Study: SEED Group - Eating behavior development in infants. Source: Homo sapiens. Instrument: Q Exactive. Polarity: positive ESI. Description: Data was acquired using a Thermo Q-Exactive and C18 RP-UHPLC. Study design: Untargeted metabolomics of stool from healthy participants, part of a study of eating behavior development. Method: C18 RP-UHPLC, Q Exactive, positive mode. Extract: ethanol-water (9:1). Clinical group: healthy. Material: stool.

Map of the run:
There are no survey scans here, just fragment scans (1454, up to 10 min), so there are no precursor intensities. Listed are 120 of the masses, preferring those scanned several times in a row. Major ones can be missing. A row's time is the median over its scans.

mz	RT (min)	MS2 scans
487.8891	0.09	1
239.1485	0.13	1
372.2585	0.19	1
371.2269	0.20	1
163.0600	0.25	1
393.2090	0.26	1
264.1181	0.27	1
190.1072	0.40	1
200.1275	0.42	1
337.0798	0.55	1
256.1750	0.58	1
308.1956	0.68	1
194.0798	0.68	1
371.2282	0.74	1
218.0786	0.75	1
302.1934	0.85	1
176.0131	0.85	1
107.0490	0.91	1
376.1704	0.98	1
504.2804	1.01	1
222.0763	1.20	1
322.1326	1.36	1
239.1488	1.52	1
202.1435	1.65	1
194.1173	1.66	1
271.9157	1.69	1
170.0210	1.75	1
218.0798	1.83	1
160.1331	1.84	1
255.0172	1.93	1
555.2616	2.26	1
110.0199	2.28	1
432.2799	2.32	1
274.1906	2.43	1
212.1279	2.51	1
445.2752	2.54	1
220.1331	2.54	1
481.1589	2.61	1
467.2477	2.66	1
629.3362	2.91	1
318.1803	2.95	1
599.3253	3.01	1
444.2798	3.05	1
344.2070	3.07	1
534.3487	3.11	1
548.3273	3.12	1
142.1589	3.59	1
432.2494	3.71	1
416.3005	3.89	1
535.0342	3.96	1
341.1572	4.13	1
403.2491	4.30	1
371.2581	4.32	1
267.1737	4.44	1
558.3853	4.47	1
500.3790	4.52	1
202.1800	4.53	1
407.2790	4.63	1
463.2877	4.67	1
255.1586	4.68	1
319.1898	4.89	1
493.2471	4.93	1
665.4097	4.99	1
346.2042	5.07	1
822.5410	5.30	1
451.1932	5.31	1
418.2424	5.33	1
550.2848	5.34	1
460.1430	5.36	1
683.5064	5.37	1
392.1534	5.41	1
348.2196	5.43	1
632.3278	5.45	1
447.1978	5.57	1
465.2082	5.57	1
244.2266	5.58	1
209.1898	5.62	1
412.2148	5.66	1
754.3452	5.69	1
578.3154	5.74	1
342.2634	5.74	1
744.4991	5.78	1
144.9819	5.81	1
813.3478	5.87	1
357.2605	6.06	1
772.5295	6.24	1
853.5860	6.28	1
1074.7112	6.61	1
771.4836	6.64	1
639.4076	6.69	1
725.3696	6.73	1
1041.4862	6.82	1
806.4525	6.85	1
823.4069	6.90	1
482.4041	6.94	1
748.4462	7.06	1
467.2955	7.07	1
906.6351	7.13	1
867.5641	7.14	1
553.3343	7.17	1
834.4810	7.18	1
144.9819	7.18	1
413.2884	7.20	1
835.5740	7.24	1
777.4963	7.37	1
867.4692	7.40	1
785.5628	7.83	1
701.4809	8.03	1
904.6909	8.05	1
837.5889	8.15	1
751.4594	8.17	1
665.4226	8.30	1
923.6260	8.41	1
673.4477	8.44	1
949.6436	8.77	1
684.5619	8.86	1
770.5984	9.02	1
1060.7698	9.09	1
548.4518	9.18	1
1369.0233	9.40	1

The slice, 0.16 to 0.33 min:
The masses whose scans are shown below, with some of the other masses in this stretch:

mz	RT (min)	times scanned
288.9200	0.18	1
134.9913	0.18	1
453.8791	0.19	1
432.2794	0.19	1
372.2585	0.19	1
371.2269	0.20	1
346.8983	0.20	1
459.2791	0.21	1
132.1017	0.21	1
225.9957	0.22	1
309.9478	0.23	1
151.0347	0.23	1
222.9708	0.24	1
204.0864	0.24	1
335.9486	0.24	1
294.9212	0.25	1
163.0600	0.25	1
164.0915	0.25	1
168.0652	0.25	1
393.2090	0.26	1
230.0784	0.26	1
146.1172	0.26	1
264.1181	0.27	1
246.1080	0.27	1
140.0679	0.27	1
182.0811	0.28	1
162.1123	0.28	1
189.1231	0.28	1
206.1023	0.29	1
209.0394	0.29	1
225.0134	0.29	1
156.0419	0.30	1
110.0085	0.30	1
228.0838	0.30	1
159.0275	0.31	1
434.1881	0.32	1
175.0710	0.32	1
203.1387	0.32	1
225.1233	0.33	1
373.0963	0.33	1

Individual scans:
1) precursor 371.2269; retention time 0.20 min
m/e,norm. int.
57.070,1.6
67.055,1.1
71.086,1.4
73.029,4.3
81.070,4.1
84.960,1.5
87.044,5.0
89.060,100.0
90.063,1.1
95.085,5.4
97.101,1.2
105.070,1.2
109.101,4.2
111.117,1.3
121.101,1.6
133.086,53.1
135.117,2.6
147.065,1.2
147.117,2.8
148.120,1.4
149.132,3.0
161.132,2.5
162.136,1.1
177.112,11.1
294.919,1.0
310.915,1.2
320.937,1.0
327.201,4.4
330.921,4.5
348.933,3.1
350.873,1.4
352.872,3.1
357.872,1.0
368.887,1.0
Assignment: [M+H]+ of C16H34O9, probably Octaethylene glycol, OCCOCCOCCOCCOCCOCCOCCOCCO. Class: Organooxygen compounds.
Peak assignments:
73.029 = C3H5O2+
81.070 = C6H9+
87.044 = C4H7O2+
89.060 = C4H9O2+
95.085 = C7H11+
109.101 = C8H13+
177.112 = C8H17O4+
327.201 = C14H31O8+
Candidates for C16H34O9 [M+H]+, with the chance of each:
Octaethylene glycol, OCCOCCOCCOCCOCCOCCOCCOCCO: 0.89
none of these: 0.11

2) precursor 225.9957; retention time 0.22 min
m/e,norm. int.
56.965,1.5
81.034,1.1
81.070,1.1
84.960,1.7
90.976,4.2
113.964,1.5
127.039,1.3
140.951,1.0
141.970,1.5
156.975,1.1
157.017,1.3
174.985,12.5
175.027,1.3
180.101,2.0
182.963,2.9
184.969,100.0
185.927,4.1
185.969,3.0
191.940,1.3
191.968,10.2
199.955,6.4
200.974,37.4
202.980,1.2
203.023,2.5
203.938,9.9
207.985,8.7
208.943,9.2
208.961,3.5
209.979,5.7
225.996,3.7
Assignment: Likely inorganic or metal-containing ion.

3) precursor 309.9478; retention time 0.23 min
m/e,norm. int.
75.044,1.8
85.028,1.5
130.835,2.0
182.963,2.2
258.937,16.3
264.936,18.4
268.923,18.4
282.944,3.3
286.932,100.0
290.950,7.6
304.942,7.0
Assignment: Likely inorganic or metal-containing ion.

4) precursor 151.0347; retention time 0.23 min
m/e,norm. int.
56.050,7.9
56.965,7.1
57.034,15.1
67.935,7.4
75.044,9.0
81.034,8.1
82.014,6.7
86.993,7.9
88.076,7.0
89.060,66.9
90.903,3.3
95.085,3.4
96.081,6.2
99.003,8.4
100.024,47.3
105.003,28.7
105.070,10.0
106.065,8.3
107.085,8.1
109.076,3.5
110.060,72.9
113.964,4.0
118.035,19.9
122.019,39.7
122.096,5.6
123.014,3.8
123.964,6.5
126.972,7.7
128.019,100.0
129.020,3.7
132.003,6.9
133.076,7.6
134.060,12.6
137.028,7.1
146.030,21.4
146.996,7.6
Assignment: Likely magnesium adduct ion: MgC5H7N2O2+. A better scan would help confirm this.

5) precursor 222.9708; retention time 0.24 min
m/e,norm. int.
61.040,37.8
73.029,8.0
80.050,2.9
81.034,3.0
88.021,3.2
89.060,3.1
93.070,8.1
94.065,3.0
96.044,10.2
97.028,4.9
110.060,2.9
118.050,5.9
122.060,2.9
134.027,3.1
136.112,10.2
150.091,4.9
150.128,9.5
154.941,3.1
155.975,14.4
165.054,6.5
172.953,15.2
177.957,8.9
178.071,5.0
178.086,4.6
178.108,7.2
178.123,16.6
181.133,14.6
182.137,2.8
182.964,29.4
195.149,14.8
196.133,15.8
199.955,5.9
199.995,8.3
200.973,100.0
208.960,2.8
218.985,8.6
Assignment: No confident formula. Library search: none.

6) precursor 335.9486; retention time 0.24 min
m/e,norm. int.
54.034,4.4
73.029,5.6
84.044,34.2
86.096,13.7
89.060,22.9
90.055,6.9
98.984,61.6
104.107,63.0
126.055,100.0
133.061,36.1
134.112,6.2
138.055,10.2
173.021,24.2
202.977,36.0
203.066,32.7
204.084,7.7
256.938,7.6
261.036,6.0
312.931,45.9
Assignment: Likely inorganic or metal-containing ion. A better scan would help confirm this.

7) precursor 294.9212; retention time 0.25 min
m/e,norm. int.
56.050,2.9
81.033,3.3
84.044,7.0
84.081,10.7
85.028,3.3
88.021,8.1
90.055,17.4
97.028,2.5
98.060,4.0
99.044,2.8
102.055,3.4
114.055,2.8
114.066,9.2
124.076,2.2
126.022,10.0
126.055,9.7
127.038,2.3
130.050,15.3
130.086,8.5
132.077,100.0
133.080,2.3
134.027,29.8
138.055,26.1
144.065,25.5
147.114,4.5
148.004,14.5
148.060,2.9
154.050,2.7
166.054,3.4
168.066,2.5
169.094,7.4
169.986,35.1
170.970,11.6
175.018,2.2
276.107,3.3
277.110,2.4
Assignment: Likely inorganic or metal-containing ion. A better scan would help confirm this.

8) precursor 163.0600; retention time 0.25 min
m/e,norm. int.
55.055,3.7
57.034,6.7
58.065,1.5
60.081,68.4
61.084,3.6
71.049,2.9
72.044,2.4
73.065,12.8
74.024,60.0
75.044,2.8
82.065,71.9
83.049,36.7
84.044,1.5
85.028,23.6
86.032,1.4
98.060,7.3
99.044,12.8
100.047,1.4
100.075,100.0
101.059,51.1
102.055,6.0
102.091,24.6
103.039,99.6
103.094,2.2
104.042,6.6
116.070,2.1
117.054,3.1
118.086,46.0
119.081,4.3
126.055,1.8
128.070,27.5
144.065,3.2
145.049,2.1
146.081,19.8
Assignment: Composition C6H11O5+; not identified further.

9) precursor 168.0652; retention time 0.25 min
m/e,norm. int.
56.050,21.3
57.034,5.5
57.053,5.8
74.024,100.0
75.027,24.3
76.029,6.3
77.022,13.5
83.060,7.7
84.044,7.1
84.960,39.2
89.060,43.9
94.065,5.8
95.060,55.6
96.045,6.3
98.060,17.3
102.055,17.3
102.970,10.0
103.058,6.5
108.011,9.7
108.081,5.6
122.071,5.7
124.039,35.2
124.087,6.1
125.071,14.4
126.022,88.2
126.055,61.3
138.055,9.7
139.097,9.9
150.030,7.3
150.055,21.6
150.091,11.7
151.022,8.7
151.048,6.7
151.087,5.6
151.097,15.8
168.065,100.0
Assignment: Composition C8H10NO3+; not identified further. Possibly formed in the source.

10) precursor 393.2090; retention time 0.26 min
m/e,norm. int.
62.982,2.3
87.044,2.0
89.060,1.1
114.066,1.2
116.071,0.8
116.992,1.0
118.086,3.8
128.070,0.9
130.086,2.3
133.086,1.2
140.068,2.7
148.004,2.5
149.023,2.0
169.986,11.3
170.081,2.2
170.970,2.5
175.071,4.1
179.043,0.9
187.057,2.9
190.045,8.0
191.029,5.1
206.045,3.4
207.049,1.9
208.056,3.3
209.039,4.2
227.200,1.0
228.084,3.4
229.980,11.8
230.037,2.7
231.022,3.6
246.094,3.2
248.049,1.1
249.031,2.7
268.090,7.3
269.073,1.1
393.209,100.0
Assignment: Comes out with scan 1, and together they fit one molecule, C16H34O9, as [M+H]+ there and [M+Na]+ here. The ion is then C16H34NaO9+.

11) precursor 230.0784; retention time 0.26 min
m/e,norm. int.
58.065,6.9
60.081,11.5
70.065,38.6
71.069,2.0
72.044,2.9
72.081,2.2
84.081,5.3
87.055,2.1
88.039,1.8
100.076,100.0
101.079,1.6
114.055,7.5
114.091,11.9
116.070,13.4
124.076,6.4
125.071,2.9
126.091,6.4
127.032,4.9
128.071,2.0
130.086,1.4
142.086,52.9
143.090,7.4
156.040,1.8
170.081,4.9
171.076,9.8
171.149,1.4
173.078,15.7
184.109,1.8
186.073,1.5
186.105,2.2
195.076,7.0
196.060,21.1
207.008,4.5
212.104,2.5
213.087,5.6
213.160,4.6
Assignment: Composition C11H13NNaO3+; not identified further. Another ion of the same compound would help confirm this.
Peak assignments:
58.065 = C3H8N+
60.081 = C3H10N+
70.065 = C4H8N+
84.081 = C5H10N+
100.076 = C5H10NO+
114.055 = C5H8NO2+
116.070 = C5H10NO2+
124.076 = C7H10NO+
126.091 = C7H12NO+
142.086 = C7H12NO2+
170.081 = C8H12NO3+

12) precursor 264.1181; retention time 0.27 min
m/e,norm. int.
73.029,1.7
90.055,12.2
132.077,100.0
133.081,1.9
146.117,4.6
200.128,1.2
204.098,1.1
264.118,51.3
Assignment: Tentatively Creatine riboside, CN(CC(=O)O)C(N)=NC1OC(CO)C(O)C1O (C9H17N3O6, [M+H]+).
Peak assignments:
90.055 = C3H8NO2+
132.077 = C4H10N3O2+
146.117 = C7H16NO2+
264.118 = precursor
Candidates for C9H17N3O6 [M+H]+, with the chance of each:
Creatine riboside, CN(CC(=O)O)C(N)=NC1OC(CO)C(O)C1O: 0.50
CN(CC(=O)OC1OCC(O)C(O)C1O)C(=N)N (in silico): 0.03
none of these: 0.47

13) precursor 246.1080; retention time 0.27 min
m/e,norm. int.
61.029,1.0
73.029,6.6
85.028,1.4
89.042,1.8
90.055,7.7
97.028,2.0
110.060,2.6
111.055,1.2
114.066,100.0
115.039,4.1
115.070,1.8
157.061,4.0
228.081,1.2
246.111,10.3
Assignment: C9H16N3O5+; most likely C9H15N3O5 as [M+H]+. No structure assigned.
Peak assignments:
73.029 = C3H5O2+
90.055 = C3H8NO2+
114.066 = C4H8N3O+
115.039 = C5H7O3+
246.111 = precursor

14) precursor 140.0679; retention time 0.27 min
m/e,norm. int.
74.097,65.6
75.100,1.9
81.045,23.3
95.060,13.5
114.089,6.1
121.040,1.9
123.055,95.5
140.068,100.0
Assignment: By mass alone: 95.060 C5H7N2+, 81.045 C4H5N2+. No confident formula. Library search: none.

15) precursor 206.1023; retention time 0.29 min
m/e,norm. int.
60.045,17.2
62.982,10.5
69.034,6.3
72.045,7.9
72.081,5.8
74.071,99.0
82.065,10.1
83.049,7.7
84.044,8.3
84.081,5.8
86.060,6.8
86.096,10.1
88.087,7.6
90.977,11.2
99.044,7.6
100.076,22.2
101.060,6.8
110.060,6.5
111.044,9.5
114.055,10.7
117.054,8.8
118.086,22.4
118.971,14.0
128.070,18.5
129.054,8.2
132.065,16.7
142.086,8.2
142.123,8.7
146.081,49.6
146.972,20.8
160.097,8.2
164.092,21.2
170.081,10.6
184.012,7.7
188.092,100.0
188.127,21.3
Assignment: C8H16NO5+; most likely C8H15NO5 as [M+H]+. No structure assigned.
Peak assignments:
60.045 = C2H6NO+
69.034 = C4H5O+
72.045 = C3H6NO+
72.081 = C4H10N+
82.065 = C5H8N+
83.049 = C5H7O+
84.044 = C4H6NO+
84.081 = C5H10N+
86.060 = C4H8NO+
86.096 = C5H12N+
99.044 = C5H7O2+
100.076 = C5H10NO+
101.060 = C5H9O2+
110.060 = C6H8NO+
111.044 = C6H7O2+
114.055 = C5H8NO2+
117.054 = C5H9O3+
118.086 = C5H12NO2+
128.070 = C6H10NO2+
129.054 = C6H9O3+
132.065 = C5H10NO3+
142.086 = C7H12NO2+
146.081 = C6H12NO3+
160.097 = C7H14NO3+
164.092 = C6H14NO4+
170.081 = C8H12NO3+
188.092 = C8H14NO4+
Candidates for C8H15NO5 [M+H]+, with the chance of each:
1-Deoxy-N-acetylglucosamine, CC(=O)NC1COC(CO)C(O)C1O: 0.06
2-(Acetylamino)-2,6-Dideoxy-Alpha-Galactopyranose, CC(=O)NC1C(O)OC(C)C(O)C1O: 0.04
none of these: 0.90

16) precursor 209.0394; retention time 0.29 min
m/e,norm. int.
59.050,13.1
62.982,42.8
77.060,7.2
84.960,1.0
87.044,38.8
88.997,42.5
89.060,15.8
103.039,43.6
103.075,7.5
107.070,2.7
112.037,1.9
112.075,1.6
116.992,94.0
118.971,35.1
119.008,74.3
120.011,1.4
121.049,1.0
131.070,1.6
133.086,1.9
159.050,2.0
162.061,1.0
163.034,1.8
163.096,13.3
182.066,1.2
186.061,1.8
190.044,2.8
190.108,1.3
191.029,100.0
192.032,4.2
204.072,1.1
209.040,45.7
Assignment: Mass differences fit H2O to 191.029, C6H10O4 to 62.982. Tentative formulas, best first: C7H14O3PS+, score 0.32. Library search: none.

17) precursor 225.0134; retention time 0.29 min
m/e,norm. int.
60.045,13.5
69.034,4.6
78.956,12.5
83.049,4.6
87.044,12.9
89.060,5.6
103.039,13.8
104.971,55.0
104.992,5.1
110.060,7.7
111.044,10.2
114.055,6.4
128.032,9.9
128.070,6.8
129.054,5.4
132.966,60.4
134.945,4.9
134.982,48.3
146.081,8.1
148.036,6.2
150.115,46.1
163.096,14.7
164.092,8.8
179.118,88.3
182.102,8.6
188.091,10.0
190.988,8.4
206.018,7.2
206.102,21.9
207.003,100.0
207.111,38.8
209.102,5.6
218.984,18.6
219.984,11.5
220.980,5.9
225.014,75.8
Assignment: Best ion formula, uncertain: C4H11NaO7P+.
Peak assignments:
69.034 = C4H5O+
87.044 = C4H7O2+
89.060 = C4H9O2+
103.039 = C4H7O3+
104.971 = H3NaO3P+
132.966 = CH3NaO4P+
134.945 = HNaO5P+
134.982 = CH5NaO4P+
207.003 = C4H9NaO6P+
225.014 = precursor
Candidates for C4H11O7P [M+Na]+, with the chance of each:
erythritol 4-phosphate, O=P(O)(O)OCC(O)C(O)CO: 0.22
[(2S,3S)-1,2,3,4-tetrahydroxybutyl]phosphonic acid, O=P(O)(O)C(O)C(O)C(O)CO: 0.04
none of these: 0.74

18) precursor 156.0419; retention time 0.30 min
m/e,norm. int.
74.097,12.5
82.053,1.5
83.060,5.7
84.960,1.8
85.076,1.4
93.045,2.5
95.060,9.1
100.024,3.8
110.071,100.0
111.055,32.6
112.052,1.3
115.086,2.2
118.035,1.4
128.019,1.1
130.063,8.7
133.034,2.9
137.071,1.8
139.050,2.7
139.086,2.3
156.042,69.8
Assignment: No confident formula. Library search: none.

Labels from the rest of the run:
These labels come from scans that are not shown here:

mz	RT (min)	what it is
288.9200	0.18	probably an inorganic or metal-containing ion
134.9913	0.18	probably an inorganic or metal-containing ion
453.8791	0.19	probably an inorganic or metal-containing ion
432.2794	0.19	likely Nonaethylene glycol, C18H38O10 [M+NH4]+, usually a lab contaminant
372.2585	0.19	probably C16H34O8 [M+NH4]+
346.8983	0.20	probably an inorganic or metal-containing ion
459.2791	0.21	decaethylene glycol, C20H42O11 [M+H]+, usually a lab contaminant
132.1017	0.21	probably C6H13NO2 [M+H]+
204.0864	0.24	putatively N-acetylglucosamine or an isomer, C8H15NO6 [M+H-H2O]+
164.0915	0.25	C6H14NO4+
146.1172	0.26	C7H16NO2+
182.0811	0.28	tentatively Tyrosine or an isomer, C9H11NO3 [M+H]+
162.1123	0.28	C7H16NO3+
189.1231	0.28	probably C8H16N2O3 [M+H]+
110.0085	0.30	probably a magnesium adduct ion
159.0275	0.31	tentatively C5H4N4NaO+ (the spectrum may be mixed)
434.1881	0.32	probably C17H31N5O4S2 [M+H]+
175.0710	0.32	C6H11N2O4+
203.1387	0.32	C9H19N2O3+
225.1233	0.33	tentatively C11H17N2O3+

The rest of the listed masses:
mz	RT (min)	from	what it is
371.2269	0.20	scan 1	likely Octaethylene glycol, C16H34O9 [M+H]+, usually a lab contaminant
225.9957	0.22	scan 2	probably an inorganic or metal-containing ion
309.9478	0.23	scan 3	probably an inorganic or metal-containing ion
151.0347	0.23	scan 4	probably a magnesium adduct ion
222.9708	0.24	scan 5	unknown
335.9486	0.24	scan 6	probably an inorganic or metal-containing ion
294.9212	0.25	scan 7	probably an inorganic or metal-containing ion
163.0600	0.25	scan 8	probably C6H11O5+
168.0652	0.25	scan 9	probably C8H10NO3+
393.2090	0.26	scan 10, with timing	probably [M+Na]+ of the molecule that gives 371.2269 (likely Octaethylene glycol), usually a lab contaminant
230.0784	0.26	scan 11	probably C11H13NNaO3+
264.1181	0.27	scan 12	tentatively Creatine riboside, C9H17N3O6 [M+H]+
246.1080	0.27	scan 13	probably C9H15N3O5 [M+H]+
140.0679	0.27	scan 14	unknown
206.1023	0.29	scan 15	probably C8H15NO5 [M+H]+
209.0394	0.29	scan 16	unknown
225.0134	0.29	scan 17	tentatively C4H11NaO7P+
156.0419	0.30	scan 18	unknown
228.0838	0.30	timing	probably [M+Na]+ of the molecule that gives 206.1023 (C8H15NO5)
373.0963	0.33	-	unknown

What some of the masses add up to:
- At 0.20 min, 2 masses probably come from one molecule, likely Octaethylene glycol (C16H34O9), usually a lab contaminant: 371.2269 [M+H]+ and 393.2090 [M+Na]+.
- At 0.29 min, 2 masses probably come from one molecule, C8H15NO5: 206.1023 [M+H]+ and 228.0838 [M+Na]+.